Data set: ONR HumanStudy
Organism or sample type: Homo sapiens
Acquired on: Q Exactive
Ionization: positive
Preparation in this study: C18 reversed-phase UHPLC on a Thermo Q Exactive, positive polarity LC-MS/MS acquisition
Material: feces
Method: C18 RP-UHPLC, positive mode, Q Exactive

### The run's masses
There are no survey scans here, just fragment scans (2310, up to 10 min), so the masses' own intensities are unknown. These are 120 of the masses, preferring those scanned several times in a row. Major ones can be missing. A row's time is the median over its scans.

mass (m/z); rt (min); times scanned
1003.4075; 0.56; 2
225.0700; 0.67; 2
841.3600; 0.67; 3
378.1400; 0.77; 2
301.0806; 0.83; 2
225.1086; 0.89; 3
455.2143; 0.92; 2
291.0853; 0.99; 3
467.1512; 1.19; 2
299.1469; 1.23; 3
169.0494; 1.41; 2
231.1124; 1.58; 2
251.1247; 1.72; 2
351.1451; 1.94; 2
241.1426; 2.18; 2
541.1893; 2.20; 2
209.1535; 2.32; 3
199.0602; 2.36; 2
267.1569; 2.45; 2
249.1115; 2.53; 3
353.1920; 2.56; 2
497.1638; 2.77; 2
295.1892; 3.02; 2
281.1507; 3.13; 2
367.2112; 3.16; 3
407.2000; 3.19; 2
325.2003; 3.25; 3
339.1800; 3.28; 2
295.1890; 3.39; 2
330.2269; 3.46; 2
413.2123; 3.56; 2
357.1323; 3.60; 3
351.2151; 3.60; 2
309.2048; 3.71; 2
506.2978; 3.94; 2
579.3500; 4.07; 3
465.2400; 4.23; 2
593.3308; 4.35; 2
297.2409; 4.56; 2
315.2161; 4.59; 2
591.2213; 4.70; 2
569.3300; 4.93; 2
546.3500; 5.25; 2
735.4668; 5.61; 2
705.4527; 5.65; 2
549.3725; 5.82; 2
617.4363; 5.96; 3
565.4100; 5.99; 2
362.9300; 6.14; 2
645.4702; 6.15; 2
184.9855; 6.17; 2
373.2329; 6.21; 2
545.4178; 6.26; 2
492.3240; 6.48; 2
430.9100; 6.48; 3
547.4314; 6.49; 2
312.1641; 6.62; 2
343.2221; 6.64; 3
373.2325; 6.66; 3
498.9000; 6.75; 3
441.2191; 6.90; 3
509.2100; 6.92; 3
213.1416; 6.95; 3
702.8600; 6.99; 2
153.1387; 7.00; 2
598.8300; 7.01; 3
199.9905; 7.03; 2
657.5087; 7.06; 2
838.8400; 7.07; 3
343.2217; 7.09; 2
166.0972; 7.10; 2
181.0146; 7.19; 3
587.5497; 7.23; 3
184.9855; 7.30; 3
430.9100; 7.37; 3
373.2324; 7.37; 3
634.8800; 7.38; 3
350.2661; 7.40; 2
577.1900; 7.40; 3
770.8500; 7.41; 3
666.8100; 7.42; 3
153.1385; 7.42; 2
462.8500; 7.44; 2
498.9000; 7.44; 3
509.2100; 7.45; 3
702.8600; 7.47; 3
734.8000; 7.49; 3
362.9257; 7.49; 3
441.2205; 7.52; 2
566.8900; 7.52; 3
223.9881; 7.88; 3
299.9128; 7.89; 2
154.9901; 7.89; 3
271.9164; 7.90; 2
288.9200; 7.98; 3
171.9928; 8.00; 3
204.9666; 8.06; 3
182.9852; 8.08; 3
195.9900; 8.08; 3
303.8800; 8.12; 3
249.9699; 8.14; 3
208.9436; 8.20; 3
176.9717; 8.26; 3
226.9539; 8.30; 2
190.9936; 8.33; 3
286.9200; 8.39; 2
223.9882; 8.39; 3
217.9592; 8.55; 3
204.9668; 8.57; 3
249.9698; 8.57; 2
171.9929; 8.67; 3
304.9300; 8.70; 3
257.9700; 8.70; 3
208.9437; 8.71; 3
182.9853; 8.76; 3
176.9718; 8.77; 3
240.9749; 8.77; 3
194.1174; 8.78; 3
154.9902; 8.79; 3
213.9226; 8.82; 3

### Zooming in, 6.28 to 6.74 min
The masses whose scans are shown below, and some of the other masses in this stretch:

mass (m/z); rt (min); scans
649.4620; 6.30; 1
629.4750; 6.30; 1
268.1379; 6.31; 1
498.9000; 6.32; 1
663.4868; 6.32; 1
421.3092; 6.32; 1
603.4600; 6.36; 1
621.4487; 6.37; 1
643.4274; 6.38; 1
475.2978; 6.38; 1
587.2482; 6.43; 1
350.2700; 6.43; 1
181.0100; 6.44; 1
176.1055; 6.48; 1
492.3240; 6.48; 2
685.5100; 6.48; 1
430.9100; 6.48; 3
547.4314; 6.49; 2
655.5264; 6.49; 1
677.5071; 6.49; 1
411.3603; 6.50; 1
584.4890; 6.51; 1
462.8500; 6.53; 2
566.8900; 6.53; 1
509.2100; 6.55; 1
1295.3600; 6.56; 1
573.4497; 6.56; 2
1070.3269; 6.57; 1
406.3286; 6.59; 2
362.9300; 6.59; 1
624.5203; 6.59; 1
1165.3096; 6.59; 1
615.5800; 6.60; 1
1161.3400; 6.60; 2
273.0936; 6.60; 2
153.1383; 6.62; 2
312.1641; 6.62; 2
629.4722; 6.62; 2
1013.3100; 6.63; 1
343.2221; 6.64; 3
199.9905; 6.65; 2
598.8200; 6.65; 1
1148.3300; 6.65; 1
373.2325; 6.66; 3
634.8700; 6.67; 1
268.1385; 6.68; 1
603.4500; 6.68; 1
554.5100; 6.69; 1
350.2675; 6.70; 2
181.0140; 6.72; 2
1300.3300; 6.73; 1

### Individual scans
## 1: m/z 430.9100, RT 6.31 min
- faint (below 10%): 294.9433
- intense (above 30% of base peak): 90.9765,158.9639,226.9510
Likely salt cluster ion. Confidence 0.80.

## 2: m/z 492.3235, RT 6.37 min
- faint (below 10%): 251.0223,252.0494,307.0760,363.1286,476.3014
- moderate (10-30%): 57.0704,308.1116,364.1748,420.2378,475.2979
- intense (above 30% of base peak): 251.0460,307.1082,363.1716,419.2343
Tentatively bis(2,4-ditert-butylphenyl) hydrogen phosphate, CC(C)(C)c1ccc(OP(=O)(O)Oc2ccc(C(C)(C)C)cc2C(C)(C)C)c(C(C)(C)C)c1 (C28H43O4P, [M+NH4]+). Confidence 0.64.
Peak formulas, by exact mass: 475.2979: C28H44O4P+ (NH3 lost); 419.2343: C24H36O4P+ (C4H11N lost); 363.1716: C20H28O4P+ (C8H19N lost); 307.1082: C16H20O4P+ (C12H27N lost); 251.0460: C12H12O4P+; 57.0704: C4H9+
Possible structures for C28H43O4P [M+NH4]+ (probability): 0.64 bis(2,4-ditert-butylphenyl) hydrogen phosphate, CC(C)(C)c1ccc(OP(=O)(O)Oc2ccc(C(C)(C)C)cc2C(C)(C)C)c(C(C)(C)C)c1; 0.04 bis(2,6-ditert-butylphenyl) hydrogen phosphate, CC(C)(C)c1cccc(C(C)(C)C)c1OP(=O)(O)Oc1c(C(C)(C)C)cccc1C(C)(C)C; 0.03 bis(3,5-ditert-butylphenyl) hydrogen phosphate, CC(C)(C)c1cc(OP(=O)(O)Oc2cc(C(C)(C)C)cc(C(C)(C)C)c2)cc(C(C)(C)C)c1; 0.29 not listed

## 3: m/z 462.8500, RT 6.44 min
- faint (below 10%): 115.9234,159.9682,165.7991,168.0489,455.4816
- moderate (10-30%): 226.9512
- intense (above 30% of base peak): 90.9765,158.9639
Probably not a sample metabolite as such: salt cluster ion, C4H8O10Cl2Na6K+. Confidence 0.87.

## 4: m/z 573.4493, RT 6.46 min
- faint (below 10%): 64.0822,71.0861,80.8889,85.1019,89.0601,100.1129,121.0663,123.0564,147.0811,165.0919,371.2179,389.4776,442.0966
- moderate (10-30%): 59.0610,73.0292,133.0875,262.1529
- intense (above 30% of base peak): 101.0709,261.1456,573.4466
Fragments with one fitting formula: 101.0709 C4H9N2O+, 100.1129 C6H14N+, 89.0601 C4H9O2+, 73.0292 C3H5O2+, 71.0861 C5H11+, 59.0610 C2H7N2+. Formula: undetermined. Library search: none.

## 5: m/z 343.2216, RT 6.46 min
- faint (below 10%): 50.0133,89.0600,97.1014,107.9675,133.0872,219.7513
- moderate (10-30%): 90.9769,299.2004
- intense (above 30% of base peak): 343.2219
Fragments with one fitting formula: 97.1014 C7H13+, 89.0600 C4H9O2+. Formula: undetermined. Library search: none.

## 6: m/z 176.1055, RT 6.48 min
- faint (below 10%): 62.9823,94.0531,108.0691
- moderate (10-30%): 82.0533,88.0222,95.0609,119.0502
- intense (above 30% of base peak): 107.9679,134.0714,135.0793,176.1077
Tentative composition C11H14NO+. Confidence 0.86.
Peak formulas, by exact mass: 176.1077: precursor; 135.0793: C9H11O+ (C2H3N lost); 134.0714: C9H10O+•; 119.0502: C8H7O+ (C3H7N lost)

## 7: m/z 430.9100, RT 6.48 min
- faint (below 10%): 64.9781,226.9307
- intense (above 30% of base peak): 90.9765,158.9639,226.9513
Likely salt cluster ion. Confidence 0.80.

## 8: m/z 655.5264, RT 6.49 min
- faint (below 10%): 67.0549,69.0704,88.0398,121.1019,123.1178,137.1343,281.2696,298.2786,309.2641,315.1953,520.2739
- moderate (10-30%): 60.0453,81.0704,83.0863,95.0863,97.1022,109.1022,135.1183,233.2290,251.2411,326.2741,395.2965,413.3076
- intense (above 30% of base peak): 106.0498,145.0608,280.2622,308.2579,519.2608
C37H71N2O7+; most likely C37H70N2O7 as [M+H]+. No structure assigned. Confidence 0.98.
Peak formulas, by exact mass: 315.1953: C20H27O3+; 308.2579: C19H34NO2+; 280.2622: C18H34NO+; 145.0608: C5H9N2O3+; 123.1178: C9H15+; 121.1019: C9H13+; 109.1022: C8H13+; 106.0498: C3H8NO3+; 97.1022: C7H13+; 95.0863: C7H11+; 88.0398: C3H6NO2+; 83.0863: C6H11+; 81.0704: C6H9+; 69.0704: C5H9+; 67.0549: C5H7+; 60.0453: C2H6NO+

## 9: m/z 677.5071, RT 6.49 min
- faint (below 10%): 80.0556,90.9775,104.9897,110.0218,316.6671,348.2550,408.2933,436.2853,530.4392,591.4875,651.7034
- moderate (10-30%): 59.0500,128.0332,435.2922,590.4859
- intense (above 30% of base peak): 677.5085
Appears at about the same time as scan 8, and together they fit one molecule, C37H70N2O7, as [M+H]+ there and [M+Na]+ here. Tentatively CCCC(C)CCCCCCCCCC(CC(=O)NCC(=O)NC(CO)C(=O)O)OC(=O)CCCCCCCCCCCC(C)C or a related isomer (C37H70N2O7, [M+Na]+). This ion alone may not settle the call. Confidence 0.52.
Peak formulas, by exact mass: 677.5085: precursor; 530.4392: C30H60NO6+ (C7H10NNaO lost); 408.2933: C20H42NO7+; 348.2550: C21H34NO3+; 128.0332: C5H6NO3+; 110.0218: C3H5NNaO2+; 59.0500: C3H7O+

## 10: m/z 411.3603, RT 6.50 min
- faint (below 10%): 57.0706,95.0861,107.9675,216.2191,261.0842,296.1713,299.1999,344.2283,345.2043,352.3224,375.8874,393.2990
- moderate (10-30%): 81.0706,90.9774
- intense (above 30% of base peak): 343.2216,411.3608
Fragments with one fitting formula: 95.0861 C7H11+, 81.0706 C6H9+, 57.0706 C4H9+. Formula: undetermined. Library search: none.

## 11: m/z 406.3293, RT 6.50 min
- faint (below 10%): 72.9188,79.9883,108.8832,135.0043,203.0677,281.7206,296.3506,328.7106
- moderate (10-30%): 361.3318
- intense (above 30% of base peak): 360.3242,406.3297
Tentative composition C23H45NNaO3+. This ion alone may not settle the call. Confidence 0.74.
Peak formulas, by exact mass: 406.3297: precursor; 360.3242: C22H43NNaO+ (CH2O2 lost)

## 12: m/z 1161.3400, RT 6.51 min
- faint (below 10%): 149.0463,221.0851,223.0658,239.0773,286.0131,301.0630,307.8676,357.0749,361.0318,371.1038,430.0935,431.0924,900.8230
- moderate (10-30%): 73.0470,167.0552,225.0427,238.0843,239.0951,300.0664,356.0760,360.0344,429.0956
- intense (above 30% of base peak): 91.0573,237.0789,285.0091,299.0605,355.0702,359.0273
Likely siloxane background ion. Confidence 0.95.

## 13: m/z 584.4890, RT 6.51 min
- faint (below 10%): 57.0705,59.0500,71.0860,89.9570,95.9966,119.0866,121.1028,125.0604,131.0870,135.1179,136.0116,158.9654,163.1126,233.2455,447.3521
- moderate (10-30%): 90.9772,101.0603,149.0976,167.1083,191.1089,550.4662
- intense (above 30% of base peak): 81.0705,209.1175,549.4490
Fragments with one fitting formula: 163.1126 C11H15O+, 125.0604 C7H9O2+, 119.0866 C9H11+, 101.0603 C5H9O2+, 81.0705 C6H9+, 71.0860 C5H11+, 57.0705 C4H9+. Formula: undetermined. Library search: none.

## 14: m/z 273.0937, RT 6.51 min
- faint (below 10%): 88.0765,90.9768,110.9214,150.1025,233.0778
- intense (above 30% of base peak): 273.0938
Tentative composition C10H18NaO7+. This ion alone may not settle the call. Confidence 0.58.

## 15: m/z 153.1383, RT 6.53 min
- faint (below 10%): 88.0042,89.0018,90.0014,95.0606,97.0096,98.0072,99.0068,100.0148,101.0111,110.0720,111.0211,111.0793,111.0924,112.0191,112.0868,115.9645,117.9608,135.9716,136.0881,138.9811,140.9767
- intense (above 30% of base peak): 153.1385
The ion is C9H17N2+. This ion alone may not settle the call.

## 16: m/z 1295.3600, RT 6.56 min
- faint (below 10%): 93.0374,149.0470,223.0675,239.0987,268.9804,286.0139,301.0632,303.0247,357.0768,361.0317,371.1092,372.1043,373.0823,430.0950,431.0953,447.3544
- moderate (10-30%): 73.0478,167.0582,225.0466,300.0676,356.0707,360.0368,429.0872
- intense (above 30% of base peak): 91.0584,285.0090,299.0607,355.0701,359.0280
Likely siloxane background ion. Confidence 0.95.

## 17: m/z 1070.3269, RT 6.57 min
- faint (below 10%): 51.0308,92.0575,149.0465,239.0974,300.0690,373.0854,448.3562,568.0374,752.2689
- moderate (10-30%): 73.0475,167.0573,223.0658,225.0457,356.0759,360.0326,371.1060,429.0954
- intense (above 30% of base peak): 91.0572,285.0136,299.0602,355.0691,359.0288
Likely siloxane background ion. Confidence 0.95.

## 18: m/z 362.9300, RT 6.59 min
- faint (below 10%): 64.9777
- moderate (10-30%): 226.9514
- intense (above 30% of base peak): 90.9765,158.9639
Likely salt cluster ion. Confidence 0.97.

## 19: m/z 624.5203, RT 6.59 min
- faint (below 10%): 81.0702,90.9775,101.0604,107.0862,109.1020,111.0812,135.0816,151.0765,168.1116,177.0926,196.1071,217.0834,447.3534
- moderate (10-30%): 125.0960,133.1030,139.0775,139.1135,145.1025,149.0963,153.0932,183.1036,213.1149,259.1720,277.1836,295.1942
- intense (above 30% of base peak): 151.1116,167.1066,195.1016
Tentative composition C37H70NO6+. Confidence 0.52.
Peak formulas, by exact mass: 295.1942: C20H25NO+•; 277.1836: C20H23N+•; 213.1149: C14H15NO+•; 195.1016: C11H15O3+; 183.1036: C13H13N+•; 167.1066: C10H15O2+; 151.1116: C10H15O+; 149.0963: C10H13O+; 111.0812: C7H11O+; 109.1020: C8H13+; 107.0862: C8H11+; 101.0604: C5H9O2+; 81.0702: C6H9+

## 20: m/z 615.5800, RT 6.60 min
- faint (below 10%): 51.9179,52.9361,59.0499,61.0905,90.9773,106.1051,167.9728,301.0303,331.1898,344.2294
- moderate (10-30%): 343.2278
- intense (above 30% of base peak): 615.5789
The ion is C38H76N2NaO2+. This ion alone may not settle the call.

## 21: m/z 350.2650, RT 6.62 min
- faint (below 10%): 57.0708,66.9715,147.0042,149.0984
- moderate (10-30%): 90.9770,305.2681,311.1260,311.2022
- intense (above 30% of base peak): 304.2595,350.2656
Neutral losses: CH2O2 to 304.2595. Fragments with one fitting formula: 57.0708 C4H9+. Formula: undetermined. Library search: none.

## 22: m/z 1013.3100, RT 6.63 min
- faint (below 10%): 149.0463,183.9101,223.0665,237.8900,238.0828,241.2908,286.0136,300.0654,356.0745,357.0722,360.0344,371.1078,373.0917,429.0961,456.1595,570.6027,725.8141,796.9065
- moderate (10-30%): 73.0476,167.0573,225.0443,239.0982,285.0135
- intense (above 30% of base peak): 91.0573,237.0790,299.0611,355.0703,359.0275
Likely siloxane background ion. Confidence 0.95.

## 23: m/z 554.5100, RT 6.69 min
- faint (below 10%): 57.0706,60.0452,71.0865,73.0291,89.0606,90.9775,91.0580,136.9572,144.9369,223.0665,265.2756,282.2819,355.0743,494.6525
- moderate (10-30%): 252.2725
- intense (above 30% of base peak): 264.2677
A weak lead: Cer 34:1;O3, C34H67NO4, [M+H]+. This scan alone may not settle the call. Confidence 0.70.
Peak formulas, by exact mass: 264.2677: C18H34N+; 73.0291: C3H5O2+; 71.0865: C5H11+; 60.0452: C2H6NO+; 57.0706: C4H9+

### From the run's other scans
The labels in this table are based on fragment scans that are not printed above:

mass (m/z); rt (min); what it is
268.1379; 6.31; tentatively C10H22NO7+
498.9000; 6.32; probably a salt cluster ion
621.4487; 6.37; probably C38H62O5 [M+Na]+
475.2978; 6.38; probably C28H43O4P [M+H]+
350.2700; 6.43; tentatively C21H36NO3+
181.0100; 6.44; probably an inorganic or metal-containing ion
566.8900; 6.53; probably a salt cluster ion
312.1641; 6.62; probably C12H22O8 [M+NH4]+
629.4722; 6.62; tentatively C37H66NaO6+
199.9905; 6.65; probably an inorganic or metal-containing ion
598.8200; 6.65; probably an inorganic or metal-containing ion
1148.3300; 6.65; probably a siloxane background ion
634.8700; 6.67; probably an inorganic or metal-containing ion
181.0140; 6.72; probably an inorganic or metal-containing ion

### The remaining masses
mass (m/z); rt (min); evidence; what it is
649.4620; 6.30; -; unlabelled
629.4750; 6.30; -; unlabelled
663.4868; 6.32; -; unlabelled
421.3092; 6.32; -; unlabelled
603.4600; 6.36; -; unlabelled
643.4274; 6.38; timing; probably [M+2Na-H]+ of the molecule that gives 621.4487 (C38H62O5)
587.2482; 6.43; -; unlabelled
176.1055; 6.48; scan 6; tentatively C11H14NO+
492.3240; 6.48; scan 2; tentatively bis(2,4-ditert-butylphenyl) hydrogen phosphate, C28H43O4P [M+NH4]+, usually a lab contaminant
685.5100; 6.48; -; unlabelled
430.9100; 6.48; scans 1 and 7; probably a salt cluster ion
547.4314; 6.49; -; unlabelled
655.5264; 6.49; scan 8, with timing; probably [M+H]+ of the molecule that gives 677.5071 (C37H70N2O7)
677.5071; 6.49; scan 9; tentatively CCCC(C)CCCCCCCCCC(CC(=O)NCC(=O)NC(CO)C(=O)O)OC(=O)CCCCCCCCCCCC(C)C or an isomer, C37H70N2O7 [M+Na]+
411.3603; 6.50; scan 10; unlabelled
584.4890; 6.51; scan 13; unlabelled
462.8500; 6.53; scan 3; probably a salt cluster ion
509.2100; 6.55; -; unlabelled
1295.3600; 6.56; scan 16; probably a siloxane background ion
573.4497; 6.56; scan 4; unlabelled
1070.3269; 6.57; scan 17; probably a siloxane background ion
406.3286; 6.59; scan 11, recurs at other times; tentatively C23H45NNaO3+ (perhaps background, or a peak's tail)
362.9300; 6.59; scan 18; probably a salt cluster ion
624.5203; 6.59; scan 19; tentatively C37H70NO6+
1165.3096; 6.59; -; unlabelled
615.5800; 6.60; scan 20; probably C38H76N2NaO2+
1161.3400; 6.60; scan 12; probably a siloxane background ion
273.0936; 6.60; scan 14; tentatively C10H18NaO7+
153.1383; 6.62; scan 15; probably C9H17N2+
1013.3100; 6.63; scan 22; probably a siloxane background ion
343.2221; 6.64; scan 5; unlabelled
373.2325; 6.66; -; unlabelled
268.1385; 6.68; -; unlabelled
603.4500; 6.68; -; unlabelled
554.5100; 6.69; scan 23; tentatively Cer 34:1;O3, C34H67NO4 [M+H]+
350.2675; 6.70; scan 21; unlabelled
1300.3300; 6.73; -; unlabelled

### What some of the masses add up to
- At 6.37 min, 2 masses probably come from one molecule, C38H62O5: 621.4487 [M+Na]+ and 643.4274 [M+2Na-H]+.
- At 6.49 min, 2 masses probably come from one molecule, tentatively CCCC(C)CCCCCCCCCC(CC(=O)NCC(=O)NC(CO)C(=O)O)OC(=O)CCCCCCCCCCCC(C)C or an isomer (C37H70N2O7): 677.5071 [M+Na]+ and 655.5264 [M+H]+.